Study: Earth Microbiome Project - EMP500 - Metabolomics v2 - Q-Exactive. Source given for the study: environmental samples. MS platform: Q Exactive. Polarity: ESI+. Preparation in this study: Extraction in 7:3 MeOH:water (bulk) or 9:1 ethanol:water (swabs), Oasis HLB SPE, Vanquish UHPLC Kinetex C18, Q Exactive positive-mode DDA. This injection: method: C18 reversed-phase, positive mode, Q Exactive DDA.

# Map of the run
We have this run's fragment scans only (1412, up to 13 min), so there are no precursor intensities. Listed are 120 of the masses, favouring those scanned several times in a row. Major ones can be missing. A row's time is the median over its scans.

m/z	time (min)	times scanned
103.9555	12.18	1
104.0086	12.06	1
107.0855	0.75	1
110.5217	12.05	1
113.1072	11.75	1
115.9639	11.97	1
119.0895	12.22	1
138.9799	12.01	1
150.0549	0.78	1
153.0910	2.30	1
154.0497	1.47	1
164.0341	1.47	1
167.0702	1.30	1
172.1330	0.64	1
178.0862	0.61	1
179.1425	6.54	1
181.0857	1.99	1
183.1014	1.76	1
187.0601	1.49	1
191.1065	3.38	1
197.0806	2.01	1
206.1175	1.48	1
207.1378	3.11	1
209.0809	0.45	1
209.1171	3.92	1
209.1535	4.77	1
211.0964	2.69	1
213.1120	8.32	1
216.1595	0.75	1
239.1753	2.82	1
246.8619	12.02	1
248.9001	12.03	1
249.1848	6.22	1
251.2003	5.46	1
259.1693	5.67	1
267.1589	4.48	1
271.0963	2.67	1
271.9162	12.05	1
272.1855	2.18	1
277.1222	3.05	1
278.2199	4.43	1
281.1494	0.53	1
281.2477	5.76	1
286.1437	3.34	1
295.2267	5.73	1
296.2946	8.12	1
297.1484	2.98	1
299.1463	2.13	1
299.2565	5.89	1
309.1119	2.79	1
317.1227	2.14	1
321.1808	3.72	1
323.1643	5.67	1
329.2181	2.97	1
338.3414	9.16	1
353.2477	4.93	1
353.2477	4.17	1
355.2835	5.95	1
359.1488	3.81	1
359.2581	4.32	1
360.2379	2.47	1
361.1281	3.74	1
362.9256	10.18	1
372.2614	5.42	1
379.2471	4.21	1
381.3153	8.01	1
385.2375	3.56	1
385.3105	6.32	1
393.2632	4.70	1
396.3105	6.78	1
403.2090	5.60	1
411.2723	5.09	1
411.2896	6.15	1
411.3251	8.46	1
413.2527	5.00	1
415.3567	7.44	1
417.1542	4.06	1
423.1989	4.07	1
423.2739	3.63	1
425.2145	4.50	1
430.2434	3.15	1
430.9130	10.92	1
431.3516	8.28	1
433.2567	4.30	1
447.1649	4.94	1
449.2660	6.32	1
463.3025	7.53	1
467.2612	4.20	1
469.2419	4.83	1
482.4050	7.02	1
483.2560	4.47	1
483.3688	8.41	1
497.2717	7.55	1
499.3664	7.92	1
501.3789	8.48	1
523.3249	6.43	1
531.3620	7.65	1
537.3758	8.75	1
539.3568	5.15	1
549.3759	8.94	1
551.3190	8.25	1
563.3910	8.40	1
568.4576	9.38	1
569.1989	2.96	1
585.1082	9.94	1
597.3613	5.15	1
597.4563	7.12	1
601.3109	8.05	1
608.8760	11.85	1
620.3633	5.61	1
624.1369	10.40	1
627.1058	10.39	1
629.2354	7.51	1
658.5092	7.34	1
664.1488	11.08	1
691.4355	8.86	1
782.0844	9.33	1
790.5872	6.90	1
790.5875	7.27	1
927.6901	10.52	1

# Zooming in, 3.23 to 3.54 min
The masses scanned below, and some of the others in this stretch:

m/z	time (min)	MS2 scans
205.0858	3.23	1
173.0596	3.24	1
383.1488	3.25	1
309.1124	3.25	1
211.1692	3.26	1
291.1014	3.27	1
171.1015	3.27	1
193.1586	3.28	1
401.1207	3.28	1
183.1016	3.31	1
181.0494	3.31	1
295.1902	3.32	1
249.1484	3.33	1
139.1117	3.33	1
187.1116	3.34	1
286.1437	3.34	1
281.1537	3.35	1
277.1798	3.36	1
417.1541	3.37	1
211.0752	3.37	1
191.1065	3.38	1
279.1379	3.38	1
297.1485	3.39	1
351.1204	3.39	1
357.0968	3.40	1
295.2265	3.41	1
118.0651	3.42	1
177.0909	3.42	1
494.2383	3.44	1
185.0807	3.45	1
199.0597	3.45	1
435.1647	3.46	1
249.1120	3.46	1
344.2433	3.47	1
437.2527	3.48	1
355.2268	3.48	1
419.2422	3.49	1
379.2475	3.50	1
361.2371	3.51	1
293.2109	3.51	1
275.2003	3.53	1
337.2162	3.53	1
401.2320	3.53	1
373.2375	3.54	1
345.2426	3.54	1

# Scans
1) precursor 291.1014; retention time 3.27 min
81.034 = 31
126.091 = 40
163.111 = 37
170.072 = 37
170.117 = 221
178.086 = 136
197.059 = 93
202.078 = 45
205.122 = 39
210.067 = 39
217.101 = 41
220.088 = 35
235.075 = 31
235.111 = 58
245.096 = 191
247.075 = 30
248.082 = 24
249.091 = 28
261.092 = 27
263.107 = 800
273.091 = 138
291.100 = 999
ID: Composition C19H15O3+; not identified further. Confidence 1.00.
Fragment ions: 197.059: C13H9O2+ (loss of C6H6O); 217.101: C17H13+ (loss of C2H2O3); 235.111: C17H15O+ (loss of C2O2); 245.096: C18H13O+ (loss of CH2O2); 263.107: C18H15O2+ (loss of CO); 273.091: C19H13O2+ (loss of H2O); 291.100: C19H15O3+ (precursor)

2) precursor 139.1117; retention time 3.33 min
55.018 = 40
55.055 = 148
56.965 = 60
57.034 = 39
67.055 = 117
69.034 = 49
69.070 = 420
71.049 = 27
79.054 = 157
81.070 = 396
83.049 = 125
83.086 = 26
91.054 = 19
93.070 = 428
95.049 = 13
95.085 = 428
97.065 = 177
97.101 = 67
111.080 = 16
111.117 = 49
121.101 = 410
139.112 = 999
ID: Composition C9H15O+; not identified further. Confidence 1.00.
Fragment ions: 55.018: C3H3O+ (loss of C6H12); 55.055: C4H7+ (loss of C5H8O); 57.034: C3H5O+ (loss of C6H10); 67.055: C5H7+ (loss of C4H8O); 69.034: C4H5O+ (loss of C5H10); 69.070: C5H9+ (loss of C4H6O); 71.049: C4H7O+ (loss of C5H8); 79.054: C6H7+ (loss of C3H8O); 81.070: C6H9+ (loss of C3H6O); 83.049: C5H7O+ (loss of C4H8); 83.086: C6H11+ (loss of C3H4O); 91.054: C7H7+; 93.070: C7H9+ (loss of C2H6O); 95.085: C7H11+ (loss of C2H4O); 97.065: C6H9O+ (loss of C3H6); 97.101: C7H13+ (loss of C2H2O); 111.117: C8H15+ (loss of CO); 139.112: C9H15O+ (precursor)

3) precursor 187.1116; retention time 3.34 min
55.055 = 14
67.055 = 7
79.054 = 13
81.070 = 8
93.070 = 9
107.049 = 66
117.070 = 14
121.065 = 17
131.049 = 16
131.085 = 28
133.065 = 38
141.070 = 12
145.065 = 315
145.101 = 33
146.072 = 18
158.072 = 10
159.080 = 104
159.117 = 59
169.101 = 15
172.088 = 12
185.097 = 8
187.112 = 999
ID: Composition C13H15O+; not identified further. Confidence 0.99.
Fragment ions: 55.055: C4H7+; 107.049: C7H7O+ (loss of C6H8); 117.070: C9H9+ (loss of C4H6O); 121.065: C8H9O+ (loss of C5H6); 131.049: C9H7O+ (loss of C4H8); 131.085: C10H11+ (loss of C3H4O); 133.065: C9H9O+ (loss of C4H6); 145.065: C10H9O+ (loss of C3H6); 145.101: C11H13+ (loss of C2H2O); 159.080: C11H11O+ (loss of C2H4); 159.117: C12H15+ (loss of CO); 169.101: C13H13+ (loss of H2O); 187.112: C13H15O+ (precursor)

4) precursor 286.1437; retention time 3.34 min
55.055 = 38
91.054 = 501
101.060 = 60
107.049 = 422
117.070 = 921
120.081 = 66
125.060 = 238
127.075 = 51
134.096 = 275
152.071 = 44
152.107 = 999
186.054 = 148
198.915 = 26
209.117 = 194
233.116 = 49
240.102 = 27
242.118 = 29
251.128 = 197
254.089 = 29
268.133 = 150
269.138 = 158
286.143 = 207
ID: C17H20NO3+; most likely C17H19NO3 as [M+H]+. No structure assigned. Confidence 0.94. Class: Benzene and substituted derivatives.
Candidates for C17H19NO3 [M+H]+, with the chance of each: O=C(Cc1ccc(O)cc1)NC(CO)Cc1ccccc1 0.09; O=C(Cc1cccc(O)c1)NC(CO)Cc1ccccc1 0.06; not listed 0.85
Fragment ions: 91.054: C7H7+; 101.060: C5H9O2+; 107.049: C7H7O+; 117.070: C9H9+; 120.081: C8H10N+; 125.060: C7H9O2+; 127.075: C7H11O2+; 134.096: C9H12N+; 152.071: C8H10NO2+; 152.107: C9H14NO+; 186.054: C11H8NO2+; 209.117: C12H17O3+ (loss of C5H3N); 233.116: C14H17O3+ (loss of C3H3N); 268.133: C17H18NO2+ (loss of H2O); 286.143: C17H20NO3+ (precursor)

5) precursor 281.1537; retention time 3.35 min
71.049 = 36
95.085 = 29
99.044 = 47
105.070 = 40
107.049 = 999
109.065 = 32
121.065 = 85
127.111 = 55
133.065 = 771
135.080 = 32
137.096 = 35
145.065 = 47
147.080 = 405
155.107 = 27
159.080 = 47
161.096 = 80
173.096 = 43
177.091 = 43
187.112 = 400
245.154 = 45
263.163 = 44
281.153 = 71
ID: Composition C19H21O2+; not identified further. Confidence 0.98.
Fragment ions: 99.044: C5H7O2+; 107.049: C7H7O+; 121.065: C8H9O+; 127.111: C8H15O+; 133.065: C9H9O+; 145.065: C10H9O+; 147.080: C10H11O+; 159.080: C11H11O+; 161.096: C11H13O+; 173.096: C12H13O+; 177.091: C11H13O2+; 187.112: C13H15O+ (loss of C6H6O); 281.153: C19H21O2+ (precursor)

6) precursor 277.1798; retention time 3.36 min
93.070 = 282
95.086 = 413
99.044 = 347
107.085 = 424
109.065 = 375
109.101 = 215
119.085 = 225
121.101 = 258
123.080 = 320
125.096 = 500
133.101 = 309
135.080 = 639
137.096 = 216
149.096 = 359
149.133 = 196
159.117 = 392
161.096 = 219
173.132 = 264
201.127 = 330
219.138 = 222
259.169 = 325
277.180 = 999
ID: Composition C17H25O3+; not identified further. Confidence 1.00.
Fragment ions: 93.070: C7H9+; 95.086: C7H11+; 99.044: C5H7O2+; 107.085: C8H11+; 109.065: C7H9O+; 109.101: C8H13+; 119.085: C9H11+; 123.080: C8H11O+; 125.096: C8H13O+; 135.080: C9H11O+; 137.096: C9H13O+; 149.096: C10H13O+; 149.133: C11H17+; 159.117: C12H15+; 161.096: C11H13O+; 173.132: C13H17+; 201.127: C14H17O+ (loss of C3H8O2); 219.138: C14H19O2+ (loss of C3H6O); 259.169: C17H23O2+ (loss of H2O); 277.180: C17H25O3+ (precursor)

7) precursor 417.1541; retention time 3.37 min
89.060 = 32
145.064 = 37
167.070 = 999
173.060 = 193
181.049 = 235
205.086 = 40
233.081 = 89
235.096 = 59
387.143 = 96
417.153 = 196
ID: Composition C22H25O8+; not identified further. Confidence 0.99. Class: Furanoid lignans.
Fragment ions: 167.070: C9H11O3+; 173.060: C11H9O2+; 181.049: C9H9O4+; 233.081: C13H13O4+; 235.096: C13H15O4+; 387.143: C21H23O7+ (loss of CH2O); 417.153: C22H25O8+ (precursor)

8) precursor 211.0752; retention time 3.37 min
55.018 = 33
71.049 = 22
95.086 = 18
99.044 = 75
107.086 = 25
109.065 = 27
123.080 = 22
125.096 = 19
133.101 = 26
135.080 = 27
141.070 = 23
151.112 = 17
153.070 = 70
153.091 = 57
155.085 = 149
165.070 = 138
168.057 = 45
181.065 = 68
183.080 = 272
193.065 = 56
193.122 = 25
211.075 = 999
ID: Composition C14H11O2+; not identified further. Confidence 1.00.
Fragment ions: 55.018: C3H3O+; 141.070: C11H9+ (loss of C3H2O2); 153.070: C12H9+ (loss of C2H2O2); 155.085: C12H11+ (loss of C2O2); 165.070: C13H9+ (loss of CH2O2); 168.057: C12H8O+•; 181.065: C13H9O+ (loss of CH2O); 183.080: C13H11O+ (loss of CO); 193.065: C14H9O+ (loss of H2O); 211.075: C14H11O2+ (precursor)

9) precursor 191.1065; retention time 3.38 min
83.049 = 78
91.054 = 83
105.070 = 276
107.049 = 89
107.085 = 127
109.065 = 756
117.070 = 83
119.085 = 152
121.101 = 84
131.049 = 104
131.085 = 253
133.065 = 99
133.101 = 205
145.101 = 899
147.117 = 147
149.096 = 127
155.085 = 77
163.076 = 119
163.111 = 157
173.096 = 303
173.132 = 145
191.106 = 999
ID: Composition C12H15O2+; not identified further. Confidence 1.00.
Fragment ions: 83.049: C5H7O+; 91.054: C7H7+; 105.070: C8H9+ (loss of C4H6O2); 107.049: C7H7O+ (loss of C5H8O); 107.085: C8H11+ (loss of C4H4O2); 109.065: C7H9O+ (loss of C5H6O); 117.070: C9H9+ (loss of C3H6O2); 119.085: C9H11+ (loss of C3H4O2); 131.049: C9H7O+ (loss of C3H8O); 131.085: C10H11+ (loss of C2H4O2); 133.065: C9H9O+ (loss of C3H6O); 145.101: C11H13+ (loss of CH2O2); 147.117: C11H15+ (loss of CO2); 149.096: C10H13O+ (loss of C2H2O); 155.085: C12H11+ (loss of 2 H2O); 163.076: C10H11O2+ (loss of C2H4); 163.111: C11H15O+ (loss of CO); 173.096: C12H13O+ (loss of H2O); 191.106: C12H15O2+ (precursor)

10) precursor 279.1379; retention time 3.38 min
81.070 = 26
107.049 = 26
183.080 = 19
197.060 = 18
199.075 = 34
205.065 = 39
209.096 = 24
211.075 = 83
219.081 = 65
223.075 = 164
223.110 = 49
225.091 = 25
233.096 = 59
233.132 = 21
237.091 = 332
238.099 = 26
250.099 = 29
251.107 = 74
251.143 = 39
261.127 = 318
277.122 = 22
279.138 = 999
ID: Composition C19H19O2+; not identified further. Confidence 1.00.
Fragment ions: 81.070: C6H9+; 107.049: C7H7O+; 183.080: C13H11O+ (loss of C6H8O); 197.060: C13H9O2+ (loss of C6H10); 199.075: C13H11O2+ (loss of C6H8); 205.065: C15H9O+ (loss of C4H10O); 209.096: C15H13O+ (loss of C4H6O); 211.075: C14H11O2+ (loss of C5H8); 219.081: C16H11O+ (loss of C3H8O); 223.075: C15H11O2+ (loss of C4H8); 225.091: C15H13O2+ (loss of C4H6); 233.096: C17H13O+ (loss of C2H6O); 233.132: C18H17+ (loss of CH2O2); 237.091: C16H13O2+ (loss of C3H6); 251.107: C17H15O2+ (loss of C2H4); 251.143: C18H19O+ (loss of CO); 261.127: C19H17O+ (loss of H2O); 279.138: C19H19O2+ (precursor)

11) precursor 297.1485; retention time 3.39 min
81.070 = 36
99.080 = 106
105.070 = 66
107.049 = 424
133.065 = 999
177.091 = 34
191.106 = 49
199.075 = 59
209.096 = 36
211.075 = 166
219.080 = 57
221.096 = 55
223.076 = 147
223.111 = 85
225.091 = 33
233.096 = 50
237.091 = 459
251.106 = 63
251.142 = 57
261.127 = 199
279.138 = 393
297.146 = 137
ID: Composition C19H21O3+; not identified further. Confidence 1.00. Class: Diarylheptanoids.
Fragment ions: 99.080: C6H11O+; 105.070: C8H9+; 107.049: C7H7O+; 133.065: C9H9O+; 191.106: C12H15O2+; 199.075: C13H11O2+ (loss of C6H10O); 211.075: C14H11O2+ (loss of C5H10O); 219.080: C16H11O+; 221.096: C16H13O+ (loss of C3H8O2); 223.076: C15H11O2+ (loss of C4H10O); 223.111: C16H15O+ (loss of C3H6O2); 233.096: C17H13O+; 237.091: C16H13O2+ (loss of C3H8O); 251.106: C17H15O2+ (loss of C2H6O); 251.142: C18H19O+ (loss of CH2O2); 261.127: C19H17O+ (loss of 2 H2O); 279.138: C19H19O2+ (loss of H2O); 297.146: C19H21O3+ (precursor)

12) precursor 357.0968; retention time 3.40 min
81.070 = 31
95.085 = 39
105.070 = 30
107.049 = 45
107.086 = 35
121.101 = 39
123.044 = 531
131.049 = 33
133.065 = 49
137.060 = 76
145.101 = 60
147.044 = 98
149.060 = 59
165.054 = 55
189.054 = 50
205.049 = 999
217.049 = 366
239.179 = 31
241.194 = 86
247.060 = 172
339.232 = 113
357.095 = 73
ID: C19H17O7+; most likely C19H16O7 as [M+H]+. No structure assigned. Confidence 0.95. Class: Flavonoids.
Fragment ions: 107.049: C7H7O+; 123.044: C7H7O2+; 133.065: C9H9O+; 137.060: C8H9O2+; 145.101: C11H13+; 147.044: C9H7O2+; 149.060: C9H9O2+; 165.054: C9H9O3+; 189.054: C11H9O3+; 205.049: C11H9O4+; 217.049: C12H9O4+; 247.060: C13H11O5+; 357.095: C19H17O7+ (precursor)

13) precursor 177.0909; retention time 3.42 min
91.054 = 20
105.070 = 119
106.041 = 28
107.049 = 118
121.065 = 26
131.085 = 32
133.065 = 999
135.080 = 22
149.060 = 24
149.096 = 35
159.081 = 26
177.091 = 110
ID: Composition C11H13O2+; not identified further. Confidence 1.00.
Fragment ions: 105.070: C8H9+ (loss of C3H4O2); 107.049: C7H7O+ (loss of C4H6O); 133.065: C9H9O+ (loss of C2H4O); 177.091: C11H13O2+ (precursor)

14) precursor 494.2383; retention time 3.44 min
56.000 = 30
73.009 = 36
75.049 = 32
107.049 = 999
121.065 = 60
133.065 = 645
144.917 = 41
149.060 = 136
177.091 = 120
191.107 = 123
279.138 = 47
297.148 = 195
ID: C25H32O9, seen as [M+NH4]+. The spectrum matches 1,7-bis(4-hydroxyphenyl)-5-[(2R,3R,4S,5S,6R)-3,4,5-trihydroxy-6-(hydroxymethyl)oxan-2-yl]oxyheptan-3-one, O=C(CCc1ccc(O)cc1)CC(CCc1ccc(O)cc1)OC1OC(CO)C(O)C(O)C1O (MSI level 2). Isomers are not excluded. Compound class: Phenylpropanoids and polyketides > Diarylheptanoids.
Fragment ions: 107.049: C7H7O+; 121.065: C8H9O+; 133.065: C9H9O+; 149.060: C9H9O2+; 177.091: C11H13O2+; 191.107: C12H15O2+; 297.148: C19H21O3+

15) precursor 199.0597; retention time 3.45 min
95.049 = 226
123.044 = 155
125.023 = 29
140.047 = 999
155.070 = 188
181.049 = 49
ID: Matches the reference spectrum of Syringic acid. Formula C9H10O5, ion [M+H]+, structure COc1cc(C(=O)O)cc(OC)c1O. Class: Benzenoids / Benzene and substituted derivatives.
Fragment ions: 95.049: C6H7O+; 123.044: C7H7O2+ (loss of C2H4O3); 125.023: C6H5O3+ (loss of C3H6O2); 140.047: C7H8O3+•; 155.070: C8H11O3+ (loss of CO2); 181.049: C9H9O4+ (loss of H2O)

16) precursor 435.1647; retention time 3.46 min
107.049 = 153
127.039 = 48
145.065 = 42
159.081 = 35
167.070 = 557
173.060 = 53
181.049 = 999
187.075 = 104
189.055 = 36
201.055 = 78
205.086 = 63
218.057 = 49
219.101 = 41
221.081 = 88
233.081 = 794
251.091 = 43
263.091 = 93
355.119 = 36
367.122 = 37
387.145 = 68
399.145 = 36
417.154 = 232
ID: C22H27O9+; most likely C22H26O9 as [M+H]+. No structure assigned. Confidence 0.99. Class: Furanoid lignans.
Candidates for C22H26O9 [M+H]+, with the chance of each: Ciwujiatone, COc1cc(C(=O)C2COC(c3cc(OC)c(O)c(OC)c3)C2CO)cc(OC)c1O 0.45; COc1cc(C2OCC3C2COC3(O)c2cc(OC)c(O)c(OC)c2)cc(OC)c1O (in silico) 0.03; not listed 0.52
Fragment ions: 107.049: C7H7O+; 127.039: C6H7O3+; 145.065: C10H9O+; 167.070: C9H11O3+; 173.060: C11H9O2+; 181.049: C9H9O4+; 187.075: C12H11O2+; 201.055: C12H9O3+; 205.086: C12H13O3+; 219.101: C13H15O3+; 221.081: C12H13O4+; 233.081: C13H13O4+; 251.091: C13H15O5+; 263.091: C14H15O5+; 387.145: C21H23O7+ (loss of CH4O2); 417.154: C22H25O8+ (loss of H2O)

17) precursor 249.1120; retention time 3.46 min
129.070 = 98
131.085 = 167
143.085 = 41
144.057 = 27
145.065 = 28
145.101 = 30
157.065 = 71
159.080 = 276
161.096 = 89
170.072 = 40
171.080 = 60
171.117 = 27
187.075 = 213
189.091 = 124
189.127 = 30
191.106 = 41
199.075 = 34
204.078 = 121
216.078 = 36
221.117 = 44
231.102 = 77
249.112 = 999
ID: Composition C14H17O4+; not identified further. Confidence 1.00.
Fragment ions: 129.070: C10H9+; 131.085: C10H11+; 143.085: C11H11+; 145.065: C10H9O+; 145.101: C11H13+; 157.065: C11H9O+ (loss of C3H8O3); 159.080: C11H11O+ (loss of C3H6O3); 161.096: C11H13O+ (loss of C3H4O3); 170.072: C12H10O+•; 171.080: C12H11O+ (loss of C2H6O3); 171.117: C13H15+ (loss of CH2O4); 187.075: C12H11O2+ (loss of C2H6O2); 189.091: C12H13O2+ (loss of C2H4O2); 191.106: C12H15O2+ (loss of C2H2O2); 199.075: C13H11O2+; 204.078: C12H12O3+•; 216.078: C13H12O3+•; 221.117: C13H17O3+ (loss of CO); 231.102: C14H15O3+ (loss of H2O); 249.112: C14H17O4+ (precursor)

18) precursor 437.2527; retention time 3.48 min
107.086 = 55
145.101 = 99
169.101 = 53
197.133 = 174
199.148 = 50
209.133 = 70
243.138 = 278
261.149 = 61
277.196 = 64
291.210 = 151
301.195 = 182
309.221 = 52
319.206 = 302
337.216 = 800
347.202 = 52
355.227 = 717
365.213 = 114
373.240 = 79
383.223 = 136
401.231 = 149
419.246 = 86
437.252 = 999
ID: C24H37O7+; most likely C24H36O7 as [M+H]+. No structure assigned. Confidence 0.94. Class: Steroids and steroid derivatives.
Fragment ions: 107.086: C8H11+; 145.101: C11H13+; 169.101: C13H13+; 197.133: C15H17+; 199.148: C15H19+; 209.133: C16H17+; 243.138: C16H19O2+; 261.149: C16H21O3+; 277.196: C21H25+; 301.195: C23H25+; 309.221: C22H29O+; 319.206: C23H27O+; 337.216: C23H29O2+; 355.227: C23H31O3+; 437.252: C24H37O7+ (precursor)

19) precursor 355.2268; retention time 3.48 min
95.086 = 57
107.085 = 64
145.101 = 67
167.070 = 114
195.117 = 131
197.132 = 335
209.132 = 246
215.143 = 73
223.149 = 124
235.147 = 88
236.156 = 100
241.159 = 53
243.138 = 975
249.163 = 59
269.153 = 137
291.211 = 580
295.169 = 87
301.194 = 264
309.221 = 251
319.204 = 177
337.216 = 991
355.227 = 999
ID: Composition C23H31O3+; not identified further. Confidence 1.00.
Fragment ions: 95.086: C7H11+; 107.085: C8H11+; 145.101: C11H13+; 167.070: C9H11O3+; 195.117: C15H15+; 197.132: C15H17+; 209.132: C16H17+; 215.143: C15H19O+; 223.149: C17H19+; 235.147: C18H19+; 236.156: C18H20+•; 241.159: C17H21O+; 243.138: C16H19O2+; 249.163: C19H21+; 269.153: C18H21O2+ (loss of C5H10O); 291.211: C22H27+ (loss of CH2O2 + H2O); 295.169: C20H23O2+ (loss of C3H8O); 301.194: C23H25+ (loss of 3 H2O); 309.221: C22H29O+ (loss of CH2O2); 337.216: C23H29O2+ (loss of H2O); 355.227: C23H31O3+ (precursor)

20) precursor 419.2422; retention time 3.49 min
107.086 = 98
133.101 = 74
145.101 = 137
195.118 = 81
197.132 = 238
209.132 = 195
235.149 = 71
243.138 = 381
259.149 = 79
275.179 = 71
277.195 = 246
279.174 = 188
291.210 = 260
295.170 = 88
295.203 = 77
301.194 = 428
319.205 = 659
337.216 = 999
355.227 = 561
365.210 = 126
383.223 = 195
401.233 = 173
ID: Comes out with scan 18, and together they fit one molecule, C24H36O7, as [M+H]+ there and [M+H-H2O]+ here. The ion is then C24H35O6+.
Fragment ions: 107.086: C8H11+; 145.101: C11H13+; 197.132: C15H17+; 209.132: C16H17+; 243.138: C16H19O2+; 275.179: C21H23+; 277.195: C21H25+; 291.210: C22H27+; 301.194: C23H25+; 319.205: C23H27O+; 337.216: C23H29O2+; 355.227: C23H31O3+ (loss of CH2O2 + H2O); 365.210: C24H29O3+ (loss of 3 H2O); 383.223: C24H31O4+ (loss of 2 H2O)

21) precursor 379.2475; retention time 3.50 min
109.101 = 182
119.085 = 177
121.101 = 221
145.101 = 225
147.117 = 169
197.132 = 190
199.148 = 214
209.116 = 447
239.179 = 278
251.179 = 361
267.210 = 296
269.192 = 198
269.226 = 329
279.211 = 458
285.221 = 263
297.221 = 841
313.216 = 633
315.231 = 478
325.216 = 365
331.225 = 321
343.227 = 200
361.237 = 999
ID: Composition C22H35O5+; not identified further. Confidence 0.99.
Fragment ions: 109.101: C8H13+; 119.085: C9H11+; 145.101: C11H13+; 147.117: C11H15+; 197.132: C15H17+; 199.148: C15H19+; 209.116: C12H17O3+; 251.179: C19H23+; 267.210: C20H27+; 269.226: C20H29+; 279.211: C21H27+; 285.221: C20H29O+ (loss of C2H6O4); 297.221: C21H29O+; 313.216: C21H29O2+; 315.231: C21H31O2+ (loss of CH2O2 + H2O); 325.216: C22H29O2+ (loss of 3 H2O); 343.227: C22H31O3+ (loss of 2 H2O); 361.237: C22H33O4+ (loss of H2O)

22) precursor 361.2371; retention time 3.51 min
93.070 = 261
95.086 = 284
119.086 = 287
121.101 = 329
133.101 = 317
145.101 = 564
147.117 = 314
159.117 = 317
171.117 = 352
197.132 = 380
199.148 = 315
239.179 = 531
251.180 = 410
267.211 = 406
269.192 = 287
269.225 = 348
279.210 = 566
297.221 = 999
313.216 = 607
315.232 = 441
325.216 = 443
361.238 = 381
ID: Composition C22H33O4+; not identified further. Confidence 1.00.
Fragment ions: 93.070: C7H9+; 95.086: C7H11+; 119.086: C9H11+; 145.101: C11H13+; 147.117: C11H15+; 159.117: C12H15+; 171.117: C13H15+; 197.132: C15H17+; 199.148: C15H19+; 239.179: C18H23+; 251.180: C19H23+; 267.211: C20H27+ (loss of C2H6O4); 269.225: C20H29+ (loss of C2H4O4); 279.210: C21H27+; 297.221: C21H29O+ (loss of CH2O2 + H2O); 313.216: C21H29O2+ (loss of CH4O2); 315.232: C21H31O2+ (loss of CH2O2); 325.216: C22H29O2+ (loss of 2 H2O); 361.238: C22H33O4+ (precursor)

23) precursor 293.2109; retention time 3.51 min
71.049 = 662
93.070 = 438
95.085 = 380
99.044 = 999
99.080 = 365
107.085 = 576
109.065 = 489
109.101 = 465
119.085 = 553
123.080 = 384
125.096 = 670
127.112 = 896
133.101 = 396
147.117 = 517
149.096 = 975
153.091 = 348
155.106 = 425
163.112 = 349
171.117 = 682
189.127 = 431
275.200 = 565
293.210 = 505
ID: Composition C18H29O3+; not identified further. Confidence 1.00.
Fragment ions: 71.049: C4H7O+; 93.070: C7H9+; 95.085: C7H11+; 99.044: C5H7O2+; 99.080: C6H11O+; 107.085: C8H11+; 109.065: C7H9O+; 109.101: C8H13+; 119.085: C9H11+; 123.080: C8H11O+; 125.096: C8H13O+; 127.112: C8H15O+; 147.117: C11H15+; 149.096: C10H13O+; 153.091: C9H13O2+; 155.106: C9H15O2+; 163.112: C11H15O+; 189.127: C13H17O+; 275.200: C18H27O2+ (loss of H2O); 293.210: C18H29O3+ (precursor)

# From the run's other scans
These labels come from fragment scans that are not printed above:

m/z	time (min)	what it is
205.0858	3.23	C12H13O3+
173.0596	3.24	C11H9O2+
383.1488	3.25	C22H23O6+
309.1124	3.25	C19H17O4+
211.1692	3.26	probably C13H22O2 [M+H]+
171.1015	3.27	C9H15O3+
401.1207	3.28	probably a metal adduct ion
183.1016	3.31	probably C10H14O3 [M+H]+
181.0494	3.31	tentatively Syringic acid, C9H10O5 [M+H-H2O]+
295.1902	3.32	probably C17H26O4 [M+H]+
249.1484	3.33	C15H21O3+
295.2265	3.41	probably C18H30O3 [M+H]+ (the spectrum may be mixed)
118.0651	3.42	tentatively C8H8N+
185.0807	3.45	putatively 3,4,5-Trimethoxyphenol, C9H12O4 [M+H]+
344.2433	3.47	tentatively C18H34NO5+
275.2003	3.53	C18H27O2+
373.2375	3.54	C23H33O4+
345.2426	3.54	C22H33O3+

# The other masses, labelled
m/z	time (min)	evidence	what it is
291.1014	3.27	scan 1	C19H15O3+
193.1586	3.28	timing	probably [M+H-H2O]+ of the molecule that gives 211.1692 (C13H22O2)
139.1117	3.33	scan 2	C9H15O+
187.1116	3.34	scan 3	C13H15O+
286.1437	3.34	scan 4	probably C17H19NO3 [M+H]+
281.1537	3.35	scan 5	C19H21O2+
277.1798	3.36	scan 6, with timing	probably [M+H-H2O]+ of the molecule that gives 295.1902 (C17H26O4)
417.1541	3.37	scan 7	C22H25O8+
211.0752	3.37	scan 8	C14H11O2+
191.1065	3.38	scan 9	C12H15O2+
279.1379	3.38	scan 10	C19H19O2+
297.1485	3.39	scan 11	C19H21O3+
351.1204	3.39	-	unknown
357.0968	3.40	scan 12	probably C19H16O7 [M+H]+
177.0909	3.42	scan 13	C11H13O2+
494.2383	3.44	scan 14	putatively 1,7-bis(4-hydroxyphenyl)-5-[(2R,3R,4S,5S,6R)-3,4,5-trihydroxy-6-(hydroxymethyl)oxan-2-yl]oxyheptan-3-one or an isomer, C25H32O9 [M+NH4]+
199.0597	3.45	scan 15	putatively Syringic acid, C9H10O5 [M+H]+
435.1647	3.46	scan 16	probably C22H26O9 [M+H]+
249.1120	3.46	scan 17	C14H17O4+
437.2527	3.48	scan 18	probably C24H36O7 [M+H]+
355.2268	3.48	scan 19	C23H31O3+
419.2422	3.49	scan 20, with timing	probably [M+H-H2O]+ of the molecule that gives 437.2527 (C24H36O7)
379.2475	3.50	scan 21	C22H35O5+
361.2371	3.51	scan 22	C22H33O4+
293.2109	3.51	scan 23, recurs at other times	C18H29O3+ (perhaps background, or a peak's tail)
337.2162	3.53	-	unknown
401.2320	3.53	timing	probably [M+H-2H2O]+ of the molecule that gives 437.2527 (C24H36O7)

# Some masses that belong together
- At 3.26 min, 2 masses probably come from one molecule, C13H22O2: 211.1692 [M+H]+ and 193.1586 [M+H-H2O]+.
- At 3.32 min, 2 masses probably come from one molecule, C17H26O4: 295.1902 [M+H]+ and 277.1798 [M+H-H2O]+.
- At 3.48 min, 3 masses probably come from one molecule, C24H36O7: 437.2527 [M+H]+, 419.2422 [M+H-H2O]+ and 401.2320 [M+H-2H2O]+.